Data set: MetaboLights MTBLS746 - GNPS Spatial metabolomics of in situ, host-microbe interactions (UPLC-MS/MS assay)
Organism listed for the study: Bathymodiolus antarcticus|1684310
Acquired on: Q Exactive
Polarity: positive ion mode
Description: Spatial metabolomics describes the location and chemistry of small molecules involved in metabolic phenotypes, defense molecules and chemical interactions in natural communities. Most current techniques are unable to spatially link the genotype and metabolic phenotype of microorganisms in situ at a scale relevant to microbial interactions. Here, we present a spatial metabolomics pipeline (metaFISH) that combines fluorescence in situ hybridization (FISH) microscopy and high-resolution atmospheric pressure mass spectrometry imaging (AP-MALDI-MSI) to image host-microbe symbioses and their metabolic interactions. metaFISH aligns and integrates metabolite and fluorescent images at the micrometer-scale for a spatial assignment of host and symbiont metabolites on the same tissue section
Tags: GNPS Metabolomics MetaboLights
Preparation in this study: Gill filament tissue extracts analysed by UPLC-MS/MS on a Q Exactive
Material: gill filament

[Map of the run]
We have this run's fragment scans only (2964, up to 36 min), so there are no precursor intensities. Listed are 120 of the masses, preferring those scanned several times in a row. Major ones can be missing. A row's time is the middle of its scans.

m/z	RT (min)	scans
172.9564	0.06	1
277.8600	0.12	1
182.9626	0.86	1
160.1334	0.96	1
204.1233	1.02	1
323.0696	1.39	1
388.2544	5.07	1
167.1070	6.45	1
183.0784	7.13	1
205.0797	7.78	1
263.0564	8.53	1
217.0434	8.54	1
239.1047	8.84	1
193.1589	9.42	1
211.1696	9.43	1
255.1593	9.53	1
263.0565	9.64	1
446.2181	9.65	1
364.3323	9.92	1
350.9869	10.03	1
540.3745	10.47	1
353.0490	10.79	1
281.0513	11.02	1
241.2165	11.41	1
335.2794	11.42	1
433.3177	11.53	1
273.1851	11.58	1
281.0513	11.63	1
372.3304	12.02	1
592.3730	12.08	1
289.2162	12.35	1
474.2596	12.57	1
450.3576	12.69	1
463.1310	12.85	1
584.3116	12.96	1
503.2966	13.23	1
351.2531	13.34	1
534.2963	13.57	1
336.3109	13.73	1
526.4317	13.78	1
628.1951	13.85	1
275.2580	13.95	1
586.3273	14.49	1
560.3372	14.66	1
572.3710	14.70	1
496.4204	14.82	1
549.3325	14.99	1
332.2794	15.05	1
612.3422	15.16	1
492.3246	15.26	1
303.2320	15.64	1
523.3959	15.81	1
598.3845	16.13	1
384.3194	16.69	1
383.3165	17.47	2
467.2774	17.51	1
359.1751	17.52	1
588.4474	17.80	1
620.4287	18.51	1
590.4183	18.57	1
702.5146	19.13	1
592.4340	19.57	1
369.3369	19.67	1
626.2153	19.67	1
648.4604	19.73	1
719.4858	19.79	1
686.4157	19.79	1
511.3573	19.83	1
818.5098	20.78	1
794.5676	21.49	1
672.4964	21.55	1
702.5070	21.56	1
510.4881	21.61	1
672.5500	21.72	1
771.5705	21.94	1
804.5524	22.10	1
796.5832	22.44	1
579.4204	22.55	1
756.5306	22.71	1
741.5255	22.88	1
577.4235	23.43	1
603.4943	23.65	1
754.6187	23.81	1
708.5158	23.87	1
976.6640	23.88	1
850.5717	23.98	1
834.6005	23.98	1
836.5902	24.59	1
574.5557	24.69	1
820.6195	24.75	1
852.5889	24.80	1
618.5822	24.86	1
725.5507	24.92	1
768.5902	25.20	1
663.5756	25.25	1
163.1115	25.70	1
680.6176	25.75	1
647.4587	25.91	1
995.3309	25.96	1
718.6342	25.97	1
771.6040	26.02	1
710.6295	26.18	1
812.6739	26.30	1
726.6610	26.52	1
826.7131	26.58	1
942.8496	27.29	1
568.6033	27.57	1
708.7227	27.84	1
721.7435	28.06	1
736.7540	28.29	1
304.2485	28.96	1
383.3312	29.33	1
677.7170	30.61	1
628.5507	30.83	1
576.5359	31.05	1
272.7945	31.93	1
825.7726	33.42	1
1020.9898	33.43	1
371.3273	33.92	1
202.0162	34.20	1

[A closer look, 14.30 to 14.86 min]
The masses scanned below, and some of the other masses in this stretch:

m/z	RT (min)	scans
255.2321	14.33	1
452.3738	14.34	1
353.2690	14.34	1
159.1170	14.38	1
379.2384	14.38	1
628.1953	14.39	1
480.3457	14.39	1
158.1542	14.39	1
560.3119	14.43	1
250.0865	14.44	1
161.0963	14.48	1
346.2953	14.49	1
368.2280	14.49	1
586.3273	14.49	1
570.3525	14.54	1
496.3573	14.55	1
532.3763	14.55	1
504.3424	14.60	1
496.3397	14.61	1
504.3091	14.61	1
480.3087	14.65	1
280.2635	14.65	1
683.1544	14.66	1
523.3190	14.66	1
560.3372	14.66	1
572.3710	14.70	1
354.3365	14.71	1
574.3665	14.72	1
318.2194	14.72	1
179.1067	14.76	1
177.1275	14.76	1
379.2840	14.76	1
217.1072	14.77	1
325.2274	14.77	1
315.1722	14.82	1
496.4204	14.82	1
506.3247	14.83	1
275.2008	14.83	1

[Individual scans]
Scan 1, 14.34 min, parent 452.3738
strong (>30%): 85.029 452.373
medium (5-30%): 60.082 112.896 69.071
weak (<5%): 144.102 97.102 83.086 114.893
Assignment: Ion formula C27H50NO4+; adduct and structure open. Estimated probability 1.00. Likely class: Fatty Acyls.
Assigned peaks: 60.082 C3H10N+; 69.071 C5H9+; 83.086 C6H11+; 85.029 C4H5O2+; 97.102 C7H13+; 144.102 C7H14NO2+; 452.373 C27H50NO4+ precursor

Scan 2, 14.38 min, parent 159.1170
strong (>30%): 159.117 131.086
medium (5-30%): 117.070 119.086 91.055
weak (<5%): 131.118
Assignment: Ion formula C12H15+; adduct and structure open. Estimated probability 1.00.
Assigned peaks: 91.055 C7H7+ loss of C5H8; 117.070 C9H9+ loss of C3H6; 119.086 C9H11+ loss of C3H4; 131.086 C10H11+ loss of C2H4; 159.117 C12H15+ precursor

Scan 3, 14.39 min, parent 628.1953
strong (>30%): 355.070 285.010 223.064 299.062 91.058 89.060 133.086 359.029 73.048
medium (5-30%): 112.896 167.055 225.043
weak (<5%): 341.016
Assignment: Likely siloxane background ion. Estimated probability 0.95.

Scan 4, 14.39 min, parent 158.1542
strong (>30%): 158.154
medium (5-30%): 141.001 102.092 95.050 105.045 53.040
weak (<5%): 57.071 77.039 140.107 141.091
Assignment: Ion C9H20NO+, likely [M+H]+ of C9H19NO; structure open.

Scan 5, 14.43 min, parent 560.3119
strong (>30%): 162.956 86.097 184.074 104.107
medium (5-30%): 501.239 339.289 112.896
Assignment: Ion C26H52KNO7P+, likely [M+K]+ of C26H52NO7P; structure open. Estimated probability 0.90. Likely class: Glycerophospholipids.
Assigned peaks: 86.097 C5H12N+; 104.107 C5H14NO+; 162.956 C2H5KO4P+; 501.239 C23H43KO7P+ loss of C3H9N

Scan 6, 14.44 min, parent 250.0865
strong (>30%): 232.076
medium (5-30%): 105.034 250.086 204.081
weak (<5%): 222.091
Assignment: Ion formula C16H12NO2+; adduct and structure open. Estimated probability 1.00.
Assigned peaks: 105.034 C7H5O+ loss of C9H7NO; 204.081 C15H10N+ loss of CH2O2; 222.091 C15H12NO+ loss of CO; 232.076 C16H10NO+ loss of H2O; 250.086 C16H12NO2+ precursor

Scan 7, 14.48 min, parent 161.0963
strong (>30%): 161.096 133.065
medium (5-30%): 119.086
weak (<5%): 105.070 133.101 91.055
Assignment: Ion formula C11H13O+; adduct and structure open. Estimated probability 1.00.
Assigned peaks: 91.055 C7H7+ loss of C4H6O; 105.070 C8H9+ loss of C3H4O; 119.086 C9H11+ loss of C2H2O; 133.065 C9H9O+ loss of C2H4; 133.101 C10H13+ loss of CO; 161.096 C11H13O+ precursor

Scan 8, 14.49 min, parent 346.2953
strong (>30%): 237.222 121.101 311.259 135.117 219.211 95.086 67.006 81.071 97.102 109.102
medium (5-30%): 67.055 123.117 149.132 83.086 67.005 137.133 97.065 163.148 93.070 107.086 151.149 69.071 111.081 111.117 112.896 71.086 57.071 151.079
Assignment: Ion formula C19H40NO4+; adduct and structure open. Estimated probability 1.00. Likely class: Glycerolipids.
Assigned peaks: 57.071 C4H9+; 67.055 C5H7+; 69.071 C5H9+; 71.086 C5H11+; 81.071 C6H9+; 83.086 C6H11+; 93.070 C7H9+; 95.086 C7H11+; 97.065 C6H9O+; 97.102 C7H13+; 107.086 C8H11+; 109.102 C8H13+; 111.081 C7H11O+; 111.117 C8H15+; 121.101 C9H13+; 123.117 C9H15+; 135.117 C10H15+; 137.133 C10H17+; 149.132 C11H17+; 151.149 C11H19+; 163.148 C12H19+; 219.211 C16H27+; 237.222 C16H29O+; 311.259 C19H35O3+ loss of H2O + NH3

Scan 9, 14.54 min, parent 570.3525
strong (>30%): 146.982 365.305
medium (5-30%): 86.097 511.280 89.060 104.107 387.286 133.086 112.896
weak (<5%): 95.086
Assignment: Ion C28H54NNaO7P+, likely [M+Na]+ of C28H54NO7P; structure open. Estimated probability 0.96. Likely class: Glycerophospholipids.
Assigned peaks: 86.097 C5H12N+; 95.086 C7H11+; 104.107 C5H14NO+; 146.982 C2H5NaO4P+; 365.305 C21H42NaO3+; 511.280 C25H45NaO7P+ loss of C3H9N

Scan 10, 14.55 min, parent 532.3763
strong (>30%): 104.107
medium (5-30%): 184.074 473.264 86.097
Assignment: A weak lead: LPC O-20:3, C28H54NO6P, [M+H]+. Estimated probability 0.79.
Assigned peaks: 86.097 C5H12N+; 104.107 C5H14NO+; 184.074 C5H15NO4P+

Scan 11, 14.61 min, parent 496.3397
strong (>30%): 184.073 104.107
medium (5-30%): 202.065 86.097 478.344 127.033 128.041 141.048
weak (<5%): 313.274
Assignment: Lipid: LPC 16:0 (C24H50NO7P, [M+H]+). Branching and the place of the chain on the backbone are not determined.
Assigned peaks: 86.097 C5H12N+; 104.107 C5H14NO+; 184.073 C5H15NO4P+; 313.274 C19H37O3+ loss of C5H14NO4P

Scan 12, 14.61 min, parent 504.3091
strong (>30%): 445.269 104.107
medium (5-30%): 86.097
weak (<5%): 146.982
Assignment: Best ion formula, uncertain: C25H47NO7P+. A better scan would help confirm this.

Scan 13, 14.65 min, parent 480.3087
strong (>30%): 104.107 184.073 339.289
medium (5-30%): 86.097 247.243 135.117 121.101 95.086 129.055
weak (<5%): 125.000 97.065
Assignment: Ion formula C23H47NO7P+; adduct and structure open. Estimated probability 1.00. Likely class: Glycerophospholipids.
Assigned peaks: 86.097 C5H12N+; 95.086 C7H11+; 97.065 C6H9O+; 104.107 C5H14NO+; 121.101 C9H13+; 125.000 C2H6O4P+; 129.055 C6H9O3+; 135.117 C10H15+; 184.073 C5H15NO4P+; 247.243 C18H31+

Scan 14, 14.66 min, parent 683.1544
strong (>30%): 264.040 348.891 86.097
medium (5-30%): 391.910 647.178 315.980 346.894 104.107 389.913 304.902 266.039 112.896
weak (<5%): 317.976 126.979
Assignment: Small ions: 104.107 C5H14NO+, 86.097 C5H12N+. No formula scored well. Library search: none.

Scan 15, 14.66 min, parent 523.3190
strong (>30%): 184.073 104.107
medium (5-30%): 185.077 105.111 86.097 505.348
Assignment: Small ions: 104.107 C5H14NO+, 86.097 C5H12N+. No formula scored well. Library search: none.

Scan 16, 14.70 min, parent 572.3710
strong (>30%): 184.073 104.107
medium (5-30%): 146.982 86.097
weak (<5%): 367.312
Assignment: A weak lead: LPC 22:4, C30H54NO7P, [M+H]+. Estimated probability 0.51.
Assigned peaks: 86.097 C5H12N+; 104.107 C5H14NO+; 184.073 C5H15NO4P+

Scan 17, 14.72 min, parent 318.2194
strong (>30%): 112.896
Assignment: Ion formula C18H33KNO+; adduct and structure open. Another ion of the same compound would help confirm this. Some main peaks are unassigned, so the spectrum may be mixed.

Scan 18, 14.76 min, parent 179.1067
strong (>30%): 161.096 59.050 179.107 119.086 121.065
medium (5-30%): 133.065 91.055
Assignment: Ion C11H15O2+, likely [M+H]+ of C11H14O2; structure open. Estimated probability 0.96. Likely class: Organooxygen compounds.
Assigned peaks: 59.050 C3H7O+ loss of C8H8O; 91.055 C7H7+ loss of C4H8O2; 119.086 C9H11+ loss of C2H4O2; 121.065 C8H9O+ loss of C3H6O; 133.065 C9H9O+ loss of C2H6O; 161.096 C11H13O+ loss of H2O; 179.107 C11H15O2+ precursor
Candidates for C11H14O2 [M+H]+, with the chance of each: 1-[4-(2-hydroxypropan-2-yl)phenyl]ethanone, CC(=O)c1ccc(C(C)(C)O)cc1: 0.31; 1-[3-(2-hydroxypropan-2-yl)phenyl]ethanone, CC(=O)c1cccc(C(C)(C)O)c1: 0.08; other: 0.61

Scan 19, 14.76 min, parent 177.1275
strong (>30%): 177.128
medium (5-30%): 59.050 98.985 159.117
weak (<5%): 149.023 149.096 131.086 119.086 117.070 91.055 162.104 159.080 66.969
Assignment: Ion formula C12H17O+; adduct and structure open. Estimated probability 0.98.
Assigned peaks: 59.050 C3H7O+ loss of C9H10; 91.055 C7H7+ loss of C5H10O; 117.070 C9H9+ loss of C3H8O; 119.086 C9H11+ loss of C3H6O; 131.086 C10H11+ loss of C2H6O; 149.096 C10H13O+ loss of C2H4; 159.117 C12H15+ loss of H2O; 177.128 C12H17O+ precursor

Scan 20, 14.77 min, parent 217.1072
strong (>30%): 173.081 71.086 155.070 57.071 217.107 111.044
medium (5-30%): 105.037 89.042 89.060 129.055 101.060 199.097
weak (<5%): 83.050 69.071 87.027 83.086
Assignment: Best ion formula, uncertain: C10H17O5+. Estimated probability 0.83.
Assigned peaks: 57.071 C4H9+ loss of C6H8O5; 69.071 C5H9+ loss of C5H8O5; 71.086 C5H11+ loss of C5H6O5; 83.050 C5H7O+ loss of C5H10O4; 83.086 C6H11+ loss of C4H6O5; 89.060 C4H9O2+ loss of C6H8O3; 101.060 C5H9O2+ loss of C5H8O3; 111.044 C6H7O2+ loss of C4H10O3; 129.055 C6H9O3+ loss of C4H8O2; 155.070 C8H11O3+ loss of C2H6O2; 173.081 C8H13O4+ loss of C2H4O; 199.097 C10H15O4+ loss of H2O; 217.107 C10H17O5+ precursor

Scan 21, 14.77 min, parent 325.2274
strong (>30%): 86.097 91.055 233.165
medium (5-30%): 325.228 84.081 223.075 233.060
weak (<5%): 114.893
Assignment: Ion formula C21H29N2O+; adduct and structure open. Estimated probability 1.00. Likely class: Carboxylic acids and derivatives.
Assigned peaks: 84.081 C5H10N+; 86.097 C5H12N+; 91.055 C7H7+; 233.165 C14H21N2O+ loss of C7H8; 325.228 C21H29N2O+ precursor

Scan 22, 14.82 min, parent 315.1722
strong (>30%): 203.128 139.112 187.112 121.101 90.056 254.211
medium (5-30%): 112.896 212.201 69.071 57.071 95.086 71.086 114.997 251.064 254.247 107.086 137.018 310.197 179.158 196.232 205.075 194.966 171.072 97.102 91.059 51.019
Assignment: Small ions: 139.112 C9H15O+, 121.101 C9H13+, 107.086 C8H11+, 97.102 C7H13+, 95.086 C7H11+, 90.056 C3H8NO2+, 71.086 C5H11+, 69.071 C5H9+. No formula scored well. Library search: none.

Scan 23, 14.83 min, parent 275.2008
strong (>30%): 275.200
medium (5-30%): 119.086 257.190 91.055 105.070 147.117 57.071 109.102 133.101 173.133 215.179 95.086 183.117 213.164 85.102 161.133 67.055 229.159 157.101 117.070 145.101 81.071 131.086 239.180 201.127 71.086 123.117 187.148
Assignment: Ion formula C18H27O2+; adduct and structure open. Estimated probability 1.00. Likely class: Fatty Acyls.
Assigned peaks: 57.071 C4H9+; 67.055 C5H7+; 71.086 C5H11+; 81.071 C6H9+ loss of C12H18O2; 85.102 C6H13+ loss of C12H14O2; 91.055 C7H7+ loss of C11H20O2; 95.086 C7H11+ loss of C11H16O2; 105.070 C8H9+ loss of C10H18O2; 109.102 C8H13+ loss of C10H14O2; 117.070 C9H9+ loss of C9H18O2; 119.086 C9H11+ loss of C9H16O2; 123.117 C9H15+ loss of C9H12O2; 131.086 C10H11+ loss of C8H16O2; 133.101 C10H13+ loss of C8H14O2; 145.101 C11H13+ loss of C7H14O2; 147.117 C11H15+ loss of C7H12O2; 157.101 C12H13+ loss of C6H14O2; 161.133 C12H17+ loss of C6H10O2; 173.133 C13H17+ loss of C5H10O2; 187.148 C14H19+ loss of C4H8O2; 201.127 C14H17O+ loss of C4H10O; 213.164 C16H21+ loss of C2H6O2; 215.179 C16H23+ loss of C2H4O2; 229.159 C16H21O+ loss of C2H6O; 239.180 C18H23+ loss of 2 H2O; 257.190 C18H25O+ loss of H2O; 275.200 C18H27O2+ precursor

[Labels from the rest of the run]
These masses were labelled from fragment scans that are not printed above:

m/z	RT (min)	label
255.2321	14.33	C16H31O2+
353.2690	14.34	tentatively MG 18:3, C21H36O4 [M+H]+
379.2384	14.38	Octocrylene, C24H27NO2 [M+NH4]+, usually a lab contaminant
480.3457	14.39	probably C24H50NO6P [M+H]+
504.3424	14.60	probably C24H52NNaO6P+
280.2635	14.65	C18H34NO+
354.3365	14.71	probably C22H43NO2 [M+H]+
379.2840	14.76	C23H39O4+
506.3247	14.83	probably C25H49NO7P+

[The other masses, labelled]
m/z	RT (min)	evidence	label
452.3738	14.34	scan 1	C27H50NO4+
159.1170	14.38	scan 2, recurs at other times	C12H15+ (perhaps background, or a peak's tail)
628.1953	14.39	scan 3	probably a siloxane background ion
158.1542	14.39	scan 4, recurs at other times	probably C9H19NO [M+H]+ (perhaps background, or a peak's tail)
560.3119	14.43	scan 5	probably C26H52NO7P [M+K]+
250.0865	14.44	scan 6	C16H12NO2+
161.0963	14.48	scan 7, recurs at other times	C11H13O+ (perhaps background, or a peak's tail)
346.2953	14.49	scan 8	C19H40NO4+
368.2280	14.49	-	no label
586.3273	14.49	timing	probably [M+K]+ of the molecule that gives 570.3525 (C28H54NO7P)
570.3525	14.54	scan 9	probably C28H54NO7P [M+Na]+
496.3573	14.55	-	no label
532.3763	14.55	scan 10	tentatively LPC O-20:3, C28H54NO6P [M+H]+
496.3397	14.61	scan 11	LPC 16:0, C24H50NO7P [M+H]+
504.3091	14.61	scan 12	tentatively C25H47NO7P+
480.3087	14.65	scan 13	C23H47NO7P+
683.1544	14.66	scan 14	no label
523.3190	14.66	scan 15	no label
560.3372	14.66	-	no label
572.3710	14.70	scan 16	tentatively LPC 22:4, C30H54NO7P [M+H]+
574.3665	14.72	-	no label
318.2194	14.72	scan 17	probably C18H33KNO+ (the spectrum may be mixed)
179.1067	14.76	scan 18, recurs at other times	probably C11H14O2 [M+H]+ (perhaps background, or a peak's tail)
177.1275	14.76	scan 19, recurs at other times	C12H17O+ (perhaps background, or a peak's tail)
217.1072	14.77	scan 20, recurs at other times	tentatively C10H17O5+ (perhaps background, or a peak's tail)
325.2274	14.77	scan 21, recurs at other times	C21H29N2O+ (perhaps background, or a peak's tail)
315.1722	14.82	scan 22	no label
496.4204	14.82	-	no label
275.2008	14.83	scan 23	C18H27O2+

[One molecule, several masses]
- At 14.54 min, 2 masses probably come from one molecule, C28H54NO7P: 570.3525 [M+Na]+ and 586.3273 [M+K]+.